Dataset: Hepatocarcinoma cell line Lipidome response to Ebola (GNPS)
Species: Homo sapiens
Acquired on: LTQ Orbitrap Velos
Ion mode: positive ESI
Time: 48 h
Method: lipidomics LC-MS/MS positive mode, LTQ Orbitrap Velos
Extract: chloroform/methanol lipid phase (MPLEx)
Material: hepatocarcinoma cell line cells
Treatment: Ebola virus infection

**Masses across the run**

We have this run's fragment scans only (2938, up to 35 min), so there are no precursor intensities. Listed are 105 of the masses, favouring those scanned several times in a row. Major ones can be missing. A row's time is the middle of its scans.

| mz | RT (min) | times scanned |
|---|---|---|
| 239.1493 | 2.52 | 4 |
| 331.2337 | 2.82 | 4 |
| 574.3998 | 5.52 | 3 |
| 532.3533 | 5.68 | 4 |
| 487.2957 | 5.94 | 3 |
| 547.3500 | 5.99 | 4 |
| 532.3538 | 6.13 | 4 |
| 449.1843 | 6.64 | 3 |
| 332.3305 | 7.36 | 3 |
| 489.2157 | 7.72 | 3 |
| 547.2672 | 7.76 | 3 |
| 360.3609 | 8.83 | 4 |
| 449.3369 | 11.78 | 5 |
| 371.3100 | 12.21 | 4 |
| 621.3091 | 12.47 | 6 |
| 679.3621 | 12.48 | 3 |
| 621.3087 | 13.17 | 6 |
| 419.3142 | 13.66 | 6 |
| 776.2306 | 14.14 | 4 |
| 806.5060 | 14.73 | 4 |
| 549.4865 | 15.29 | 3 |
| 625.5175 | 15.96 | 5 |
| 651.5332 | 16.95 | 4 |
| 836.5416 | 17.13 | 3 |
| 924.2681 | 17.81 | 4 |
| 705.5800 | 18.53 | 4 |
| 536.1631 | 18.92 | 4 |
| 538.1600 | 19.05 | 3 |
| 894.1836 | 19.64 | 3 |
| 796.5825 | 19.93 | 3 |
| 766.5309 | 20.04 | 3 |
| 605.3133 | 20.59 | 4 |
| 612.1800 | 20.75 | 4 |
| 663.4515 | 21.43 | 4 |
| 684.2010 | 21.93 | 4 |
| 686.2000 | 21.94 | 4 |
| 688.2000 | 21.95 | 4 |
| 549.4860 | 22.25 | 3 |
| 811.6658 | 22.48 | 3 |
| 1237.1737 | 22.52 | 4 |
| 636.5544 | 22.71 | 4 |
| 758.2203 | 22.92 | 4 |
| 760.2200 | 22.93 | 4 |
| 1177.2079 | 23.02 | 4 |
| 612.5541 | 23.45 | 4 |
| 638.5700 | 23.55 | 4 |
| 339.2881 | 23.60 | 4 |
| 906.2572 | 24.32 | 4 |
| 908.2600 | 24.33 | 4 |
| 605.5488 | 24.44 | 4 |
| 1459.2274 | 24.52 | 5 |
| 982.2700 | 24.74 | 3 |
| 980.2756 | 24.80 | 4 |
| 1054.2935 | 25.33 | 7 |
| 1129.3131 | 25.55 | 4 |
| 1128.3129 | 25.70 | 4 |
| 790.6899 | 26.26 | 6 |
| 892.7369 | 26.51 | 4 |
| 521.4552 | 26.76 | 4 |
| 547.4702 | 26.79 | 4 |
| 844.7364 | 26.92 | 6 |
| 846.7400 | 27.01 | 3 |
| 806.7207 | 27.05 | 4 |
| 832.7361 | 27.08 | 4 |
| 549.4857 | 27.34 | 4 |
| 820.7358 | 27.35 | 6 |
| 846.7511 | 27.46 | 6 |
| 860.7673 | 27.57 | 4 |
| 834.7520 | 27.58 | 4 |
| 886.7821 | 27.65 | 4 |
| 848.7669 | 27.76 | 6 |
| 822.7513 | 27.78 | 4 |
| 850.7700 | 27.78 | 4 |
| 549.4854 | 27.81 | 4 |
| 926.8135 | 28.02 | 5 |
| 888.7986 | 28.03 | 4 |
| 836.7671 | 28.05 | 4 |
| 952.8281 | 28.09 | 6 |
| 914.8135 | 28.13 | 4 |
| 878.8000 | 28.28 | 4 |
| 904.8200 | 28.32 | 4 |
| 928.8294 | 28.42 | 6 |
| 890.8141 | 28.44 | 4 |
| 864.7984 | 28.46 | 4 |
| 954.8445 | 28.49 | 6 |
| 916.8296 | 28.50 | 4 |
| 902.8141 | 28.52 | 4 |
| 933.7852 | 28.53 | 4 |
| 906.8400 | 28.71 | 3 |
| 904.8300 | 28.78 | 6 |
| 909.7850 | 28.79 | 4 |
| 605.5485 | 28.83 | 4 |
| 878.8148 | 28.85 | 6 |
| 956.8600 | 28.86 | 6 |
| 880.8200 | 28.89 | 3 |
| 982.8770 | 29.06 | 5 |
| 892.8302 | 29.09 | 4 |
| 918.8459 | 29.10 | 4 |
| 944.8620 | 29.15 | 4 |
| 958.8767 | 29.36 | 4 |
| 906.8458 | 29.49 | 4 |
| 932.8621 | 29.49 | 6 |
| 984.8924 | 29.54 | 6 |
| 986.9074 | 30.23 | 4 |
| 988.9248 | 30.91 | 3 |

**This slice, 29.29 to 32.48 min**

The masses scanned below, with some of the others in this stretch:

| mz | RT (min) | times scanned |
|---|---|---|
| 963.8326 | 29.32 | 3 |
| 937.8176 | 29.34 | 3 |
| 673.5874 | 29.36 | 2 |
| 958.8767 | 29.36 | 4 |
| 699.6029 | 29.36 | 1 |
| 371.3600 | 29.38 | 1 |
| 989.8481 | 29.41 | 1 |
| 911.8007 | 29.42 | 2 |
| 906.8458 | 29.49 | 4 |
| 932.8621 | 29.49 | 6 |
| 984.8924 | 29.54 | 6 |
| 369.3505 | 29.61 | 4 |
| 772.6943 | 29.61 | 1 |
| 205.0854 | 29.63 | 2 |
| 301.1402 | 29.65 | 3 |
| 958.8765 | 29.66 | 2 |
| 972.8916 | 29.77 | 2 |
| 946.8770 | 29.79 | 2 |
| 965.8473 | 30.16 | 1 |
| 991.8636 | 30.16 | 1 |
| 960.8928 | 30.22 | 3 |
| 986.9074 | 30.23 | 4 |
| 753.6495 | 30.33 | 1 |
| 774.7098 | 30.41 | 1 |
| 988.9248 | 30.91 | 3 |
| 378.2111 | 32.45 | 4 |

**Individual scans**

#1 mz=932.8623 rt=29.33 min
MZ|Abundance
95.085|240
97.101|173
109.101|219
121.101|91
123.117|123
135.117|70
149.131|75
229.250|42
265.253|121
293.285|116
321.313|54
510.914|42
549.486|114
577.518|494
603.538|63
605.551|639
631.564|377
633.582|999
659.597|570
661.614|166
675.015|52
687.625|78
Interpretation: Lipid: TG 56:2 (C59H110O6, [M+NH4]+).
Peak formulas, by exact mass: 687.625 = C45H83O4+; 661.614 = C43H81O4+; 659.597 = C43H79O4+; 633.582 = C41H77O4+; 631.564 = C41H75O4+; 605.551 = C39H73O4+; 577.518 = C37H69O4+; 549.486 = C35H65O4+; 265.253 = C18H33O+; 149.131 = C11H17+; 135.117 = C10H15+; 123.117 = C9H15+; 121.101 = C9H13+; 109.101 = C8H13+; 97.101 = C7H13+; 95.085 = C7H11+

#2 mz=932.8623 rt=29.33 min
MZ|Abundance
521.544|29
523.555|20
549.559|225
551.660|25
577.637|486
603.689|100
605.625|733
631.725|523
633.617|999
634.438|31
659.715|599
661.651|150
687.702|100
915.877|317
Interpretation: Tentative composition C59H114NO6+.

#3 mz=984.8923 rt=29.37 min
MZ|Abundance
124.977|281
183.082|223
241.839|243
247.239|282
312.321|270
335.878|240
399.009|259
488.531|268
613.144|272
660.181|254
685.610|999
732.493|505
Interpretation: Tentative composition C63H118NO6+.

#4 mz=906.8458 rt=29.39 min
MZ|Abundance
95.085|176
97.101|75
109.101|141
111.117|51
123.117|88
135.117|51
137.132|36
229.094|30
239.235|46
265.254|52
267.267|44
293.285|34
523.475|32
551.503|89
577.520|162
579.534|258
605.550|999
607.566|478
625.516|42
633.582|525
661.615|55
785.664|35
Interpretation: Lipid: TG 54:1 (C57H108O6, [M+NH4]+).
Peak formulas, by exact mass: 661.615 = C43H81O4+; 633.582 = C41H77O4+; 607.566 = C39H75O4+; 605.550 = C39H73O4+; 579.534 = C37H71O4+; 577.520 = C37H69O4+; 551.503 = C35H67O4+; 267.267 = C18H35O+; 135.117 = C10H15+; 123.117 = C9H15+; 111.117 = C8H15+; 109.101 = C8H13+; 97.101 = C7H13+; 95.085 = C7H11+

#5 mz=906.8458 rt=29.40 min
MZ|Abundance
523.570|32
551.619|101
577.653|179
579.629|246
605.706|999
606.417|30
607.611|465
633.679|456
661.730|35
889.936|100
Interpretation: Tentative composition C57H112NO6+.

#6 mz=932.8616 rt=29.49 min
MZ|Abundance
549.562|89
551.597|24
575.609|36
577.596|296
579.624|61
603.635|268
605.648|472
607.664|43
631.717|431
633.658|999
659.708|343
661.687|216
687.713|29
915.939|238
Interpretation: Tentative composition C59H114NO6+. A better scan would help confirm this.

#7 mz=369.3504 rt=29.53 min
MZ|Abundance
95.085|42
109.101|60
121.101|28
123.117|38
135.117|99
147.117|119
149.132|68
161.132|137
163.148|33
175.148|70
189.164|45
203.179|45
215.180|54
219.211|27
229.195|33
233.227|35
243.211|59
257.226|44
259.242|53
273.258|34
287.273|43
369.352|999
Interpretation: Composition C27H45+; not identified further. Estimated probability 1.00.
Peak formulas, by exact mass: 369.352 = precursor; 287.273 = C21H35+ loss of C6H10; 273.258 = C20H33+ loss of C7H12; 259.242 = C19H31+ loss of C8H14; 257.226 = C19H29+ loss of C8H16; 243.211 = C18H27+ loss of C9H18; 233.227 = C17H29+ loss of C10H16; 229.195 = C17H25+ loss of C10H20; 219.211 = C16H27+ loss of C11H18; 215.180 = C16H23+ loss of C11H22; 203.179 = C15H23+ loss of C12H22; 189.164 = C14H21+ loss of C13H24; 175.148 = C13H19+ loss of C14H26; 163.148 = C12H19+; 161.132 = C12H17+; 149.132 = C11H17+; 147.117 = C11H15+; 135.117 = C10H15+; 123.117 = C9H15+; 121.101 = C9H13+; 109.101 = C8H13+; 95.085 = C7H11+

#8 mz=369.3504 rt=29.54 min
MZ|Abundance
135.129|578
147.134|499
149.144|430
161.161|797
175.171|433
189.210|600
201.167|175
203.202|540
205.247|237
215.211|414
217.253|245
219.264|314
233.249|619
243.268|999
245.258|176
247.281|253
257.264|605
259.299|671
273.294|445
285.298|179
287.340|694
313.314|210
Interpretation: Composition C27H45+; not identified further. A better scan would help confirm this. Much of the strong signal is not assigned to this ion.

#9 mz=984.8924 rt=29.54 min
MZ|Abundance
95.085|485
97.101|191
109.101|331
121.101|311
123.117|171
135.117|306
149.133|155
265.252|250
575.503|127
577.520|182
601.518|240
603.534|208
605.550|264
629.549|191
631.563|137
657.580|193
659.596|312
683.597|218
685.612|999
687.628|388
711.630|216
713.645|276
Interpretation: Lipid: TG 60:4 (C63H114O6, [M+NH4]+). Only the total of carbons and double bonds is known.
Peak formulas, by exact mass: 713.645 = C47H85O4+; 711.630 = C47H83O4+; 687.628 = C45H83O4+; 685.612 = C45H81O4+; 683.597 = C45H79O4+; 659.596 = C43H79O4+; 657.580 = C43H77O4+; 631.563 = C41H75O4+; 629.549 = C41H73O4+; 605.550 = C39H73O4+; 603.534 = C39H71O4+; 601.518 = C39H69O4+; 577.520 = C37H69O4+; 575.503 = C37H67O4+; 265.252 = C18H33O+; 149.133 = C11H17+; 135.117 = C10H15+; 123.117 = C9H15+; 121.101 = C9H13+; 109.101 = C8H13+; 97.101 = C7H13+; 95.085 = C7H11+

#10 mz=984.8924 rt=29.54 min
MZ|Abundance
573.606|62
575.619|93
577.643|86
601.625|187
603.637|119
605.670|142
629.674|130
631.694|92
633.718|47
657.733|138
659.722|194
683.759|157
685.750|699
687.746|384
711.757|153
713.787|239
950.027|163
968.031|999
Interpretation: Tentative composition C63H118NO6+.

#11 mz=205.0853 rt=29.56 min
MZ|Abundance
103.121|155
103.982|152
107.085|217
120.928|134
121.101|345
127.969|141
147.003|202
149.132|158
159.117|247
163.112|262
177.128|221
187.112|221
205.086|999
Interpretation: Tentative composition C12H13O3+. A better scan would help confirm this.

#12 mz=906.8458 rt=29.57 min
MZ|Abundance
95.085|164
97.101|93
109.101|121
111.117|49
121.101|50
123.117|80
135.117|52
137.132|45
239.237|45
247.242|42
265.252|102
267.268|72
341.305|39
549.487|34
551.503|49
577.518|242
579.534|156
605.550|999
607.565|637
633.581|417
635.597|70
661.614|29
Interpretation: [M+NH4]+ of TG 54:1, C57H108O6 (rule-based lipid annotation).
Peak formulas, by exact mass: 635.597 = C41H79O4+; 633.581 = C41H77O4+; 607.565 = C39H75O4+; 605.550 = C39H73O4+; 579.534 = C37H71O4+; 577.518 = C37H69O4+; 551.503 = C35H67O4+; 267.268 = C18H35O+; 265.252 = C18H33O+; 247.242 = C18H31+; 239.237 = C16H31O+; 137.132 = C10H17+; 135.117 = C10H15+; 123.117 = C9H15+; 121.101 = C9H13+; 111.117 = C8H15+; 109.101 = C8H13+; 97.101 = C7H13+; 95.085 = C7H11+

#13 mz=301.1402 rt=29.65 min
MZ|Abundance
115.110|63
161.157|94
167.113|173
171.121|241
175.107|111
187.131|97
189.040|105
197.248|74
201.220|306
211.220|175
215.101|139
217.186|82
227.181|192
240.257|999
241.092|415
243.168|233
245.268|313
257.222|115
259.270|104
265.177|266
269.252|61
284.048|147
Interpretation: Tentative composition C16H22NaO4+. A better scan would help confirm this.

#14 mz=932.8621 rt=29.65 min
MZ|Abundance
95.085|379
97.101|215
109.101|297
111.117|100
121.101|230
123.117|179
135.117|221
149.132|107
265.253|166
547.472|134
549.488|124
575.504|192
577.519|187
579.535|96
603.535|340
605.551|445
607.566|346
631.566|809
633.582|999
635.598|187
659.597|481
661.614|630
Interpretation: triacylglycerol; TG 56:2; C59H110O6; [M+NH4]+. Only the total of carbons and double bonds is known.
Peak formulas, by exact mass: 661.614 = C43H81O4+; 659.597 = C43H79O4+; 635.598 = C41H79O4+; 633.582 = C41H77O4+; 631.566 = C41H75O4+; 607.566 = C39H75O4+; 605.551 = C39H73O4+; 603.535 = C39H71O4+; 579.535 = C37H71O4+; 577.519 = C37H69O4+; 575.504 = C37H67O4+; 549.488 = C35H65O4+; 547.472 = C35H63O4+; 265.253 = C18H33O+; 149.132 = C11H17+; 135.117 = C10H15+; 123.117 = C9H15+; 121.101 = C9H13+; 111.117 = C8H15+; 109.101 = C8H13+; 97.101 = C7H13+; 95.085 = C7H11+

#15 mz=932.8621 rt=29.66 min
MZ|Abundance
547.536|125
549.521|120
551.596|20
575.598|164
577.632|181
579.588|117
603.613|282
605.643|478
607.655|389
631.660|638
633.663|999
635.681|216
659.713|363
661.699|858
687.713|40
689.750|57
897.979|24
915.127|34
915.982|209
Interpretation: Tentative composition C59H114NO6+.

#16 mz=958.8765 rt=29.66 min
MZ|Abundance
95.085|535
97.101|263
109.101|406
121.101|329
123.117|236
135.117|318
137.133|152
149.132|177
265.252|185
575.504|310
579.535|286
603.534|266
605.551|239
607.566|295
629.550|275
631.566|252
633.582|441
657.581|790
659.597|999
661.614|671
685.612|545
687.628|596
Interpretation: [M+NH4]+ of TG 58:3, C61H112O6 (rule-based lipid annotation).
Peak formulas, by exact mass: 687.628 = C45H83O4+; 685.612 = C45H81O4+; 661.614 = C43H81O4+; 659.597 = C43H79O4+; 657.581 = C43H77O4+; 633.582 = C41H77O4+; 631.566 = C41H75O4+; 629.550 = C41H73O4+; 607.566 = C39H75O4+; 605.551 = C39H73O4+; 603.534 = C39H71O4+; 579.535 = C37H71O4+; 575.504 = C37H67O4+; 265.252 = C18H33O+; 149.132 = C11H17+; 137.133 = C10H17+; 135.117 = C10H15+; 123.117 = C9H15+; 121.101 = C9H13+; 109.101 = C8H13+; 97.101 = C7H13+; 95.085 = C7H11+

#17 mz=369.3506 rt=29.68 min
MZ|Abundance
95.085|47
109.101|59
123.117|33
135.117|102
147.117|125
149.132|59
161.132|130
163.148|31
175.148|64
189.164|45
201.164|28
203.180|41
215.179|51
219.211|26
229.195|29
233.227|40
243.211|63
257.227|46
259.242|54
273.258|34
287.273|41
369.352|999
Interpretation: Composition C27H45+; not identified further. Estimated probability 1.00.
Peak formulas, by exact mass: 369.352 = precursor; 287.273 = C21H35+ loss of C6H10; 273.258 = C20H33+ loss of C7H12; 259.242 = C19H31+ loss of C8H14; 257.227 = C19H29+ loss of C8H16; 243.211 = C18H27+ loss of C9H18; 233.227 = C17H29+ loss of C10H16; 229.195 = C17H25+ loss of C10H20; 219.211 = C16H27+ loss of C11H18; 215.179 = C16H23+ loss of C11H22; 203.180 = C15H23+ loss of C12H22; 201.164 = C15H21+ loss of C12H24; 189.164 = C14H21+ loss of C13H24; 175.148 = C13H19+ loss of C14H26; 163.148 = C12H19+; 161.132 = C12H17+; 149.132 = C11H17+; 147.117 = C11H15+; 135.117 = C10H15+; 123.117 = C9H15+; 109.101 = C8H13+; 95.085 = C7H11+

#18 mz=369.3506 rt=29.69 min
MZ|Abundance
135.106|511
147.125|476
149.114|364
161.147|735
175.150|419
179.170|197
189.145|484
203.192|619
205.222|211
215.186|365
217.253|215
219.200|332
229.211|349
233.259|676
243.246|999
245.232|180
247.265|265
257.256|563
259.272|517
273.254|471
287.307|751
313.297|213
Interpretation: Composition C27H45+; not identified further. A better scan would help confirm this. Much of the strong signal is not assigned to this ion.

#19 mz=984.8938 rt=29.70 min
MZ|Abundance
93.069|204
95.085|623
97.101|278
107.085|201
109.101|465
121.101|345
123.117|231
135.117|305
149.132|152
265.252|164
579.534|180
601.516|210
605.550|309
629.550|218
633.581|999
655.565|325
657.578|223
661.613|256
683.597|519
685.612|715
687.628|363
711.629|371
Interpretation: [M+NH4]+ of TG 60:4, C63H114O6 (rule-based lipid annotation). Only the total of carbons and double bonds is known.
Peak formulas, by exact mass: 711.629 = C47H83O4+; 687.628 = C45H83O4+; 685.612 = C45H81O4+; 683.597 = C45H79O4+; 661.613 = C43H81O4+; 655.565 = C43H75O4+; 633.581 = C41H77O4+; 629.550 = C41H73O4+; 605.550 = C39H73O4+; 601.516 = C39H69O4+; 579.534 = C37H71O4+; 265.252 = C18H33O+; 149.132 = C11H17+; 135.117 = C10H15+; 123.117 = C9H15+; 121.101 = C9H13+; 109.101 = C8H13+; 107.085 = C8H11+; 97.101 = C7H13+; 95.085 = C7H11+; 93.069 = C7H9+

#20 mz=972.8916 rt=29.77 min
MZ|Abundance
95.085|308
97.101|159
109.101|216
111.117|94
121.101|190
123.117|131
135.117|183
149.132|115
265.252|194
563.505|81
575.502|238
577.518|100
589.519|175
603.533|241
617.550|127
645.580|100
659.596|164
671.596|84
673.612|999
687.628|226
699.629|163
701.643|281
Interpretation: Level 3: TG 59:3 | C62H114O6 | [M+NH4]+. Sum composition; the individual chains are not resolved.
Peak formulas, by exact mass: 701.643 = C46H85O4+; 699.629 = C46H83O4+; 687.628 = C45H83O4+; 673.612 = C44H81O4+; 671.596 = C44H79O4+; 659.596 = C43H79O4+; 645.580 = C42H77O4+; 617.550 = C40H73O4+; 603.533 = C39H71O4+; 589.519 = C38H69O4+; 577.518 = C37H69O4+; 575.502 = C37H67O4+; 563.505 = C36H67O4+; 265.252 = C18H33O+; 149.132 = C11H17+; 135.117 = C10H15+; 123.117 = C9H15+; 121.101 = C9H13+; 111.117 = C8H15+; 109.101 = C8H13+; 97.101 = C7H13+; 95.085 = C7H11+

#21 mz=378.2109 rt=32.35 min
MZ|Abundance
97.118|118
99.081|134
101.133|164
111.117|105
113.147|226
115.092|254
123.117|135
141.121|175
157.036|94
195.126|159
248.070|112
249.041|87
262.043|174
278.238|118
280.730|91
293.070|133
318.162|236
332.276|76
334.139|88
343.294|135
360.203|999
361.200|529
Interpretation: Small ions: 123.117 C9H15+, 111.117 C8H15+.

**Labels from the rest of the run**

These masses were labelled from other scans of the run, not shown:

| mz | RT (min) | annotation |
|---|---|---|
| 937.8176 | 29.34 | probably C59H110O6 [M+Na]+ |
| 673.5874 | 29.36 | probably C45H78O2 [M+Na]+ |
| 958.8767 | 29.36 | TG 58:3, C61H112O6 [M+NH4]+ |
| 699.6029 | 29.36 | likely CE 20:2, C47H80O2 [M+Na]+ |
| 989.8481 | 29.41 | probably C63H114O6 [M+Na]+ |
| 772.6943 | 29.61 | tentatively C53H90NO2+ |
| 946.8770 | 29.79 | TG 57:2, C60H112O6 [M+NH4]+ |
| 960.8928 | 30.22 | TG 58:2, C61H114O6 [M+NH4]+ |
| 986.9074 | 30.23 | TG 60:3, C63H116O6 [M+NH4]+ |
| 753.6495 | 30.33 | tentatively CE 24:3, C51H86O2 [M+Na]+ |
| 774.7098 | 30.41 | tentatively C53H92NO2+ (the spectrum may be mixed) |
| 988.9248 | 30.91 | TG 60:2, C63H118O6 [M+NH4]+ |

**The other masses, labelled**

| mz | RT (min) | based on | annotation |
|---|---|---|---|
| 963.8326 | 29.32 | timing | probably [M+Na]+ of the molecule that gives 958.8767 (TG 58:3) |
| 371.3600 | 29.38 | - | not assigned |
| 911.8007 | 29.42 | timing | probably [M+Na]+ of the molecule that gives 906.8458 (TG 54:1) |
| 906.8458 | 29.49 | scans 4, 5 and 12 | TG 54:1, C57H108O6 [M+NH4]+ |
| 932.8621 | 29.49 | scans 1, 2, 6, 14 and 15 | TG 56:2, C59H110O6 [M+NH4]+ |
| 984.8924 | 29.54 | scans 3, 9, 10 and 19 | TG 60:4, C63H114O6 [M+NH4]+ |
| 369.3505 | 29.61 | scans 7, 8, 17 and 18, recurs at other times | C27H45+ (perhaps background, or a peak's tail) |
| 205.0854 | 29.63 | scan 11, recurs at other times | tentatively C12H13O3+ (perhaps background, or a peak's tail) |
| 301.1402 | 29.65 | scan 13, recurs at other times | tentatively C16H22NaO4+ (perhaps background, or a peak's tail) |
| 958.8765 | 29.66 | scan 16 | TG 58:3, C61H112O6 [M+NH4]+ |
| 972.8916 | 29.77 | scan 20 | TG 59:3, C62H114O6 [M+NH4]+ |
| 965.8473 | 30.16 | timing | probably [M+Na]+ of the molecule that gives 960.8928 (TG 58:2) |
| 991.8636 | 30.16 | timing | probably [M+Na]+ of the molecule that gives 986.9074 (TG 60:3) |
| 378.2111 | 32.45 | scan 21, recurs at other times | not assigned (perhaps background, or a peak's tail) |

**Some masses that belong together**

- At 29.36 min, 2 masses probably come from one molecule, TG 58:3 (C61H112O6): 958.8767 [M+NH4]+ and 963.8326 [M+Na]+.
- At 29.49 min, 2 masses probably come from one molecule, TG 54:1 (C57H108O6): 906.8458 [M+NH4]+ and 911.8007 [M+Na]+.
- At 30.22 min, 2 masses probably come from one molecule, TG 58:2 (C61H114O6): 960.8928 [M+NH4]+ and 965.8473 [M+Na]+.
- At 30.23 min, 2 masses probably come from one molecule, TG 60:3 (C63H116O6): 986.9074 [M+NH4]+ and 991.8636 [M+Na]+.